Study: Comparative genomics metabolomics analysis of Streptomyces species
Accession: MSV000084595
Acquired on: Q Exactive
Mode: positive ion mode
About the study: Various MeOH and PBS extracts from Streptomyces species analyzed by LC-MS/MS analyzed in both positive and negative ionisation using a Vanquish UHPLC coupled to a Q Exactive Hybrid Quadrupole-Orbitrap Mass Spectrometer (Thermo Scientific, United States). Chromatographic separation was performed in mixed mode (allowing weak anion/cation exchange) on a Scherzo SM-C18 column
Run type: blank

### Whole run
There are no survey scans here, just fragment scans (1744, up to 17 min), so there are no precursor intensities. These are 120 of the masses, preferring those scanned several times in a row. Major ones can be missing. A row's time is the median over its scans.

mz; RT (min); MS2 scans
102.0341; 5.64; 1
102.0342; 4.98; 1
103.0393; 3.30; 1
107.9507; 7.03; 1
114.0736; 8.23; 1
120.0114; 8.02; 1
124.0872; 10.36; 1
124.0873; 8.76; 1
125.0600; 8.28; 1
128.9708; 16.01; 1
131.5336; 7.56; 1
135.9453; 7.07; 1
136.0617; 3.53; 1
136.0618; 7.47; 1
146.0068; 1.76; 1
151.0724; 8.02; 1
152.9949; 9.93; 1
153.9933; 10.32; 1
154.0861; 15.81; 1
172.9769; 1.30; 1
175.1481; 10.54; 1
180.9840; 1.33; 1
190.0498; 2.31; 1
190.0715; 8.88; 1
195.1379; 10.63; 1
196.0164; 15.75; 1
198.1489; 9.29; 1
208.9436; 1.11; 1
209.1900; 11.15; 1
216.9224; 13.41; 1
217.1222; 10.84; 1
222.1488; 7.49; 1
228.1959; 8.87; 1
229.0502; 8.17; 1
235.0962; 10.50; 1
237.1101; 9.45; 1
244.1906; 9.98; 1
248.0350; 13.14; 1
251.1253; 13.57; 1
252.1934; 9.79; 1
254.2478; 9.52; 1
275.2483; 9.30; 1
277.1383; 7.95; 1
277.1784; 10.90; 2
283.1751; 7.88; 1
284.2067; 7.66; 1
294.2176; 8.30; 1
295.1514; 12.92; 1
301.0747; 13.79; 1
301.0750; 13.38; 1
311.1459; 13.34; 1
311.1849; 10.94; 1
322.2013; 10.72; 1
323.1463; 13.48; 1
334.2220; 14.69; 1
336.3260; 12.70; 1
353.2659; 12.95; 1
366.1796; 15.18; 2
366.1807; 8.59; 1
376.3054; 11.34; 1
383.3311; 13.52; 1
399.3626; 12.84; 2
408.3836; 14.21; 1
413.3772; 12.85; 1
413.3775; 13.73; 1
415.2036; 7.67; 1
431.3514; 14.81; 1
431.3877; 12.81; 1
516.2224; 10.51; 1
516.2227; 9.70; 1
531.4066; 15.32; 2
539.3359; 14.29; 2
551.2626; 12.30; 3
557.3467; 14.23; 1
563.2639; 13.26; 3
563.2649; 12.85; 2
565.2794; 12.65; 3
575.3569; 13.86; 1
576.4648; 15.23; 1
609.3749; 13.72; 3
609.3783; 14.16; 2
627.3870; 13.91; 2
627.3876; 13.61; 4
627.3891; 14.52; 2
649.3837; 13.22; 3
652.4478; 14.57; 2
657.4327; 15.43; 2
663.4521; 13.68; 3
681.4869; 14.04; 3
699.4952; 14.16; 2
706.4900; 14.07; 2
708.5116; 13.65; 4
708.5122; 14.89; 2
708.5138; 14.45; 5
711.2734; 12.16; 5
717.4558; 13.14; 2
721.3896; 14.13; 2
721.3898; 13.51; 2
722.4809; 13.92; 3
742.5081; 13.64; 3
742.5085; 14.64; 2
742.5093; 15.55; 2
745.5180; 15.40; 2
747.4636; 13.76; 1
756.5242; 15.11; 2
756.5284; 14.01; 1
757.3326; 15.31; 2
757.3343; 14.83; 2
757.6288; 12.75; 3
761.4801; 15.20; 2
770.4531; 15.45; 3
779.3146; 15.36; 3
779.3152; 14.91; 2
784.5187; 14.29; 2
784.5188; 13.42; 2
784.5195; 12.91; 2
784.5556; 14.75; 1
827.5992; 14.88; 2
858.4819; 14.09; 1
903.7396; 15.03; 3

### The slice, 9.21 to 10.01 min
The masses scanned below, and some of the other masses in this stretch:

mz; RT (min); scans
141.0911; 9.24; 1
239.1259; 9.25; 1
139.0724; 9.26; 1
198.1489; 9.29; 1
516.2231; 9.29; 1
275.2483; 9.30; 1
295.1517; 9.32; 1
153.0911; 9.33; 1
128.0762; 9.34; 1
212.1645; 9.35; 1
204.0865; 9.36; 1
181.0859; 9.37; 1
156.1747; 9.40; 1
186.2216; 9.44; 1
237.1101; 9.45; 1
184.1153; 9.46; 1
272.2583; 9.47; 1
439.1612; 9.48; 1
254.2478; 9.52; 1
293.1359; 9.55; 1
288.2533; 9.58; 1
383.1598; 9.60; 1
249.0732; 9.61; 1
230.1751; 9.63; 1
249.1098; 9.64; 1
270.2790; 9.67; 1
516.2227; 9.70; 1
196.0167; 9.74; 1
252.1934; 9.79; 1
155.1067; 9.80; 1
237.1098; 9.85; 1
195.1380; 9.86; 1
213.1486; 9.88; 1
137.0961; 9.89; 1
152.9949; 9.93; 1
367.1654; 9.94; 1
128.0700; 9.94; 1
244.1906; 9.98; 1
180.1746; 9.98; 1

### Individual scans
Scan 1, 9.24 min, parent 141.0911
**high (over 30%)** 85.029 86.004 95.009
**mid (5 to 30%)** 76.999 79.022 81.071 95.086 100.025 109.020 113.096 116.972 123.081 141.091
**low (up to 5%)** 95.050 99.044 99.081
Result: Ion C8H13O2+, likely [M+H]+ of C8H12O2; structure open. Much of the strong signal is not assigned to this ion.

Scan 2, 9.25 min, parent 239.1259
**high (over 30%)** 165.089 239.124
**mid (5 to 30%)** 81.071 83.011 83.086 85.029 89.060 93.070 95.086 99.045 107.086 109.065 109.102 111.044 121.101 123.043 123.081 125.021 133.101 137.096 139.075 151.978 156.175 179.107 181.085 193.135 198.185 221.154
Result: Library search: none. Formula: undetermined. By mass alone: 137.096 C9H13O+, 121.101 C9H13+, 109.102 C8H13+, 99.045 C5H7O2+, 95.086 C7H11+, 89.060 C4H9O2+, 85.029 C4H5O2+, 83.086 C6H11+.

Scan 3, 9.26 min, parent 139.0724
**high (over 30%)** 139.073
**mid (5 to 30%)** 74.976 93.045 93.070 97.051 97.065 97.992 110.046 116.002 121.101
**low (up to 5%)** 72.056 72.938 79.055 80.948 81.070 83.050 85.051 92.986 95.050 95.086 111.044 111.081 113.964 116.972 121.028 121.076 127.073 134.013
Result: Best ion formula, uncertain: C6H12NaO2+. May be an in-source fragment.

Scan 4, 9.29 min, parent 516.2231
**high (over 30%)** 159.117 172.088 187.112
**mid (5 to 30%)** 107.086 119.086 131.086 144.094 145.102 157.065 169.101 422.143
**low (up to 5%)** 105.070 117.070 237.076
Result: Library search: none. Ranked ion formulas (unconfirmed): C27H34NO9+, score 0.52. Under C27H34NO9+: fragments: 237.076 C12H13O5+, 187.112 C13H15O+, 169.101 C13H13+, 159.117 C12H15+, 157.065 C11H9O+, 145.102 C11H13+, 131.086 C10H11+, 119.086 C9H11+, 117.070 C9H9+, 107.086 C8H11+, 105.070 C8H9+.

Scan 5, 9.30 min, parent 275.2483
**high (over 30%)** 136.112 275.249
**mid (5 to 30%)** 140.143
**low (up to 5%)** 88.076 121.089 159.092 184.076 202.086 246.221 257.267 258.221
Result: Ion C18H31N2+, likely [M+H]+ of C18H30N2; structure open.
Peak formulas, by exact mass:
  275.249 C18H31N2+ (precursor)
  258.221 C18H28N+
  246.221 C17H28N+
  140.143 C9H18N+
  136.112 C9H14N+

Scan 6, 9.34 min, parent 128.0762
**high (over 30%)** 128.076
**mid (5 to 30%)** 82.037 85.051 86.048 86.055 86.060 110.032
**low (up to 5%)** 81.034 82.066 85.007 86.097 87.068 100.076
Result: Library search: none. Formula: undetermined.

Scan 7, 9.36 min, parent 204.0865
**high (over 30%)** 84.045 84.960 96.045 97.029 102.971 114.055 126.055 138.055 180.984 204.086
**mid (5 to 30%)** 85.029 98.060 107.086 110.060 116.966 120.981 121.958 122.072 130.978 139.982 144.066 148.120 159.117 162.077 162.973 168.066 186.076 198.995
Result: Ion formula C8H14NO5+; adduct and structure open. Likely class: Organooxygen compounds. This scan alone may not settle the call.
Peak formulas, by exact mass:
  204.086 C8H14NO5+ (precursor)
  186.076 C8H12NO4+
  168.066 C8H10NO3+
  162.077 C6H12NO4+
  144.066 C6H10NO3+
  138.055 C7H8NO2+
  126.055 C6H8NO2+
  114.055 C5H8NO2+
  110.060 C6H8NO+
  98.060 C5H8NO+
  97.029 C5H5O2+
  96.045 C5H6NO+
  85.029 C4H5O2+
  84.045 C4H6NO+

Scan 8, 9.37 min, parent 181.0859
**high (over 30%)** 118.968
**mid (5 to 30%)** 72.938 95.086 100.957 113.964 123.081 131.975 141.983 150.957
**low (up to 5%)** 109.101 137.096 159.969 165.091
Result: Best ion formula, uncertain: C10H13O3+. Much of the strong signal is not assigned to this ion.

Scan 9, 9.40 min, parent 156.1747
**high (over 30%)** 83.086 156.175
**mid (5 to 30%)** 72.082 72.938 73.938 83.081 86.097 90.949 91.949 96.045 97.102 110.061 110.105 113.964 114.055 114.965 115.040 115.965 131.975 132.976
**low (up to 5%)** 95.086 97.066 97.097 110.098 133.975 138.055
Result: Ion formula C10H22N+; adduct and structure open.

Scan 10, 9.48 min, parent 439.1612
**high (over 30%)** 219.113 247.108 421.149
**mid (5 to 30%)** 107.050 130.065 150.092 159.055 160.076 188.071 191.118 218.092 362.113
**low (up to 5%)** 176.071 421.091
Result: Tentatively O-thaxtomin A, CN1C(=O)C(O)(Cc2ccccc2O)N(C)C(=O)C1Cc1c[nH]c2cccc([N+](=O)[O-])c12 or a related isomer (C22H22N4O6, [M+H]+). Likely class: Carboxylic acids and derivatives.
Peak formulas, by exact mass:
  247.108 C13H15N2O3+
  219.113 C12H15N2O2+
  218.092 C11H12N3O2+
  191.118 C11H15N2O+
  188.071 C11H10NO2+
  176.071 C10H10NO2+
  160.076 C10H10NO+
  159.055 C9H7N2O+
  150.092 C9H12NO+
  130.065 C9H8N+
  107.050 C7H7O+

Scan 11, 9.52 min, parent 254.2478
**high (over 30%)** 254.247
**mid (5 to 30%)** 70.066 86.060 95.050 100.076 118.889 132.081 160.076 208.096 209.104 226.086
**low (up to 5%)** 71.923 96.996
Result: Ion C16H32NO+, likely [M+H]+ of C16H31NO; structure open.

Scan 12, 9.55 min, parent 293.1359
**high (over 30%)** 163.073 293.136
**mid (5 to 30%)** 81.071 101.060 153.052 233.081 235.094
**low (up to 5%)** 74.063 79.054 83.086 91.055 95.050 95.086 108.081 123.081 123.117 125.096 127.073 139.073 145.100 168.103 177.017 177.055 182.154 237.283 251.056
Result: Ion formula C14H22NaO5+; adduct and structure open. Another ion of the same compound would help confirm this.
Peak formulas, by exact mass:
  293.136 C14H22NaO5+ (precursor)
  235.094 C11H16NaO4+
  177.017 C7H6NaO4+
  163.073 C8H12NaO2+
  153.052 C6H10NaO3+
  139.073 C6H12NaO2+
  127.073 C5H12NaO2+
  125.096 C8H13O+
  123.117 C9H15+
  123.081 C8H11O+
  101.060 C5H9O2+
  95.086 C7H11+
  95.050 C6H7O+
  91.055 C7H7+
  83.086 C6H11+
  81.071 C6H9+
  79.054 C6H7+

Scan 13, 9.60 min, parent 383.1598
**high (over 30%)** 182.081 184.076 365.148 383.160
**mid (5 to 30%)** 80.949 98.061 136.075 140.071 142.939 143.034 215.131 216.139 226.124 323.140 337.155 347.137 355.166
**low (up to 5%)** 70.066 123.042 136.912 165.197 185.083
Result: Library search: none. Formula: undetermined. Mass differences fit CO to 355.166. By mass alone: 143.034 C6H7O4+, 140.071 C7H10NO2+, 98.061 C5H8NO+.

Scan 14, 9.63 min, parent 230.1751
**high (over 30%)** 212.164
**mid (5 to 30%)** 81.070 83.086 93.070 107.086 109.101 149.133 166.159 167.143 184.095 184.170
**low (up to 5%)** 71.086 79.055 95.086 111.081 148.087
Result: Ion C12H24NO3+, likely [M+H]+ of C12H23NO3; structure open. Likely class: Fatty Acyls.
Peak formulas, by exact mass:
  212.164 C12H22NO2+
  184.170 C11H22NO+
  167.143 C11H19O+
  166.159 C11H20N+
  149.133 C11H17+
  111.081 C7H11O+
  109.101 C8H13+
  107.086 C8H11+
  95.086 C7H11+
  93.070 C7H9+
  83.086 C6H11+
  81.070 C6H9+
  79.055 C6H7+
  71.086 C5H11+
Chance of each structure for C12H23NO3 [M+H]+:
  12-amino-12-oxododecanoic acid, NC(=O)CCCCCCCCCCC(=O)O (in silico), p=21%
  none of these, p=79%

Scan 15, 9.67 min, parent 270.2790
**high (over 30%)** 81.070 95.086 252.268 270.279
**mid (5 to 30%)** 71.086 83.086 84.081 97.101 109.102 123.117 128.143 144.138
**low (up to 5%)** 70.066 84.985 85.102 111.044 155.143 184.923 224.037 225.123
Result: Ion C17H36NO+, likely [M+H]+ of C17H35NO; structure open.
Peak formulas, by exact mass:
  270.279 C17H36NO+ (precursor)
  252.268 C17H34N+
  155.143 C10H19O+
  144.138 C8H18NO+
  128.143 C8H18N+
  123.117 C9H15+
  109.102 C8H13+
  97.101 C7H13+
  95.086 C7H11+
  85.102 C6H13+
  84.081 C5H10N+
  83.086 C6H11+
  81.070 C6H9+
  71.086 C5H11+
  70.066 C4H8N+

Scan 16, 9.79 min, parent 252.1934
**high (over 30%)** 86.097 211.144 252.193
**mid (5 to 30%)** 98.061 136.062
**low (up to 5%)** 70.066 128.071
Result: Ion formula C13H27NNaO2+; adduct and structure open. Another ion of the same compound would help confirm this.

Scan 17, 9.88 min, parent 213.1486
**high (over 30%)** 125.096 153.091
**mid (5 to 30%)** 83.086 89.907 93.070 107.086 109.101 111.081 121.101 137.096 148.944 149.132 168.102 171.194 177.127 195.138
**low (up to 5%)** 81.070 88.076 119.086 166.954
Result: Ion formula C12H21O3+; adduct and structure open.
Peak formulas, by exact mass:
  195.138 C12H19O2+
  177.127 C12H17O+
  153.091 C9H13O2+
  149.132 C11H17+
  137.096 C9H13O+
  125.096 C8H13O+
  121.101 C9H13+
  119.086 C9H11+
  111.081 C7H11O+
  109.101 C8H13+
  107.086 C8H11+
  93.070 C7H9+
  83.086 C6H11+
  81.070 C6H9+

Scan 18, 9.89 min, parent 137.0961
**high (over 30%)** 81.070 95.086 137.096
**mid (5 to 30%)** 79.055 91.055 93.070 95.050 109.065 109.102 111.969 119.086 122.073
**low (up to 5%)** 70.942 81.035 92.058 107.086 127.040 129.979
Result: Ion formula C9H13O+; adduct and structure open.
Peak formulas, by exact mass:
  137.096 C9H13O+ (precursor)
  122.073 C8H10O+•
  119.086 C9H11+
  109.102 C8H13+
  109.065 C7H9O+
  107.086 C8H11+
  95.086 C7H11+
  95.050 C6H7O+
  93.070 C7H9+
  91.055 C7H7+
  81.070 C6H9+
  81.035 C5H5O+
  79.055 C6H7+

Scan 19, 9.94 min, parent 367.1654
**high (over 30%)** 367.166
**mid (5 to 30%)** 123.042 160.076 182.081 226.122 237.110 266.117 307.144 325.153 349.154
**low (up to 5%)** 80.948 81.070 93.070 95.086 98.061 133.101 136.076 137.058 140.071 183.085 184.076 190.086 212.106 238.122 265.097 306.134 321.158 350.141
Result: Ion C21H23N2O4+, likely [M+H]+ of C21H22N2O4; structure open.
Peak formulas, by exact mass:
  367.166 C21H23N2O4+ (precursor)
  266.117 C17H16NO2+
  238.122 C16H16NO+
  226.122 C15H16NO+
  212.106 C14H14NO+
  190.086 C11H12NO2+
  184.076 C12H10NO+
  182.081 C9H12NO3+
  160.076 C10H10NO+
  140.071 C7H10NO2+
  136.076 C8H10NO+
  133.101 C10H13+
  98.061 C5H8NO+
  95.086 C7H11+
  93.070 C7H9+
  81.070 C6H9+
Chance of each structure for C21H22N2O4 [M+H]+:
  Speradine a, CC(=O)C1=C(O)C2C3C4C(=O)N(C)c5cccc(c54)CC3C(C)(C)N2C1=O, p=23%
  none of these, p=77%

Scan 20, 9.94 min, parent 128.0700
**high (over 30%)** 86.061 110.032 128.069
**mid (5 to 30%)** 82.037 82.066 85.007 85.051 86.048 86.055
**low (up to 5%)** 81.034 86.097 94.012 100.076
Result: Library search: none. Formula: undetermined. Mass differences fit C2H2O to 86.061, CH2O2 to 82.066. By mass alone: 100.076 C5H10NO+, 86.061 C4H8NO+, 82.066 C5H8N+.

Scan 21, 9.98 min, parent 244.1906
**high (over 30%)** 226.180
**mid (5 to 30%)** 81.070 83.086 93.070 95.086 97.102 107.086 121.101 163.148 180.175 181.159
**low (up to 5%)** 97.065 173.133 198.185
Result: Ion C13H26NO3+, likely [M+H]+ of C13H25NO3; structure open.
Peak formulas, by exact mass:
  226.180 C13H24NO2+
  198.185 C12H24NO+
  181.159 C12H21O+
  180.175 C12H22N+
  173.133 C13H17+
  163.148 C12H19+
  121.101 C9H13+
  107.086 C8H11+
  97.102 C7H13+
  97.065 C6H9O+
  95.086 C7H11+
  93.070 C7H9+
  83.086 C6H11+
  81.070 C6H9+
Chance of each structure for C13H25NO3 [M+H]+:
  13-amino-13-oxotridecanoic acid, NC(=O)CCCCCCCCCCCC(=O)O (in silico), p=21%
  none of these, p=79%

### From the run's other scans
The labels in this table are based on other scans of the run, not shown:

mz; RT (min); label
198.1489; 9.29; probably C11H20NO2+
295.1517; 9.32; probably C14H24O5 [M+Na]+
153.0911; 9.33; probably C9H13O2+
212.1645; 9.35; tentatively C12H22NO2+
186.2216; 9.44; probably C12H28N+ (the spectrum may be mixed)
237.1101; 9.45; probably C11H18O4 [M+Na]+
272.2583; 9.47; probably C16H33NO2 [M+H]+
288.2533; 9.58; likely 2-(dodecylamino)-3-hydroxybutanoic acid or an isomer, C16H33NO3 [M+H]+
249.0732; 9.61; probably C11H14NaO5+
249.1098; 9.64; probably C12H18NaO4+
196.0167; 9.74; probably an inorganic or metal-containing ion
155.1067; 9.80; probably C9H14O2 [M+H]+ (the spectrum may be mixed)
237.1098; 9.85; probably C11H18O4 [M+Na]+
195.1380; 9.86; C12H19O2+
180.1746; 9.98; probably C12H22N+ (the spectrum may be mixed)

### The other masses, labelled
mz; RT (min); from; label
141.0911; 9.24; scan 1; probably C8H12O2 [M+H]+ (the spectrum may be mixed)
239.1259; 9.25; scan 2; unknown
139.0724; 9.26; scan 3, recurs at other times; tentatively C6H12NaO2+ (perhaps background, or a peak's tail)
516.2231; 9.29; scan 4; unknown
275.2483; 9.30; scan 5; probably C18H30N2 [M+H]+
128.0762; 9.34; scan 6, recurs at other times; unknown (perhaps background, or a peak's tail)
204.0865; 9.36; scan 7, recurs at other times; probably C8H14NO5+ (perhaps background, or a peak's tail)
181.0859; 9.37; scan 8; tentatively C10H13O3+ (the spectrum may be mixed)
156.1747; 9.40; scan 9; probably C10H22N+
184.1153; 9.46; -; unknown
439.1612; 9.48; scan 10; tentatively O-thaxtomin A or an isomer, C22H22N4O6 [M+H]+
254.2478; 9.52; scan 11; probably C16H31NO [M+H]+
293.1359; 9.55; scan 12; probably C14H22NaO5+
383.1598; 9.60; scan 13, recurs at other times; unknown (perhaps background, or a peak's tail)
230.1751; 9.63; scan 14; probably C12H23NO3 [M+H]+
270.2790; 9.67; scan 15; probably C17H35NO [M+H]+
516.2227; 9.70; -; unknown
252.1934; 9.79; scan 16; probably C13H27NNaO2+
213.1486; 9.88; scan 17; C12H21O3+
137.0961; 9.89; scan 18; C9H13O+
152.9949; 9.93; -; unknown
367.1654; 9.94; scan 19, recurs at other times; probably C21H22N2O4 [M+H]+ (perhaps background, or a peak's tail)
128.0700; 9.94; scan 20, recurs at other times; unknown (perhaps background, or a peak's tail)
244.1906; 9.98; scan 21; probably C13H25NO3 [M+H]+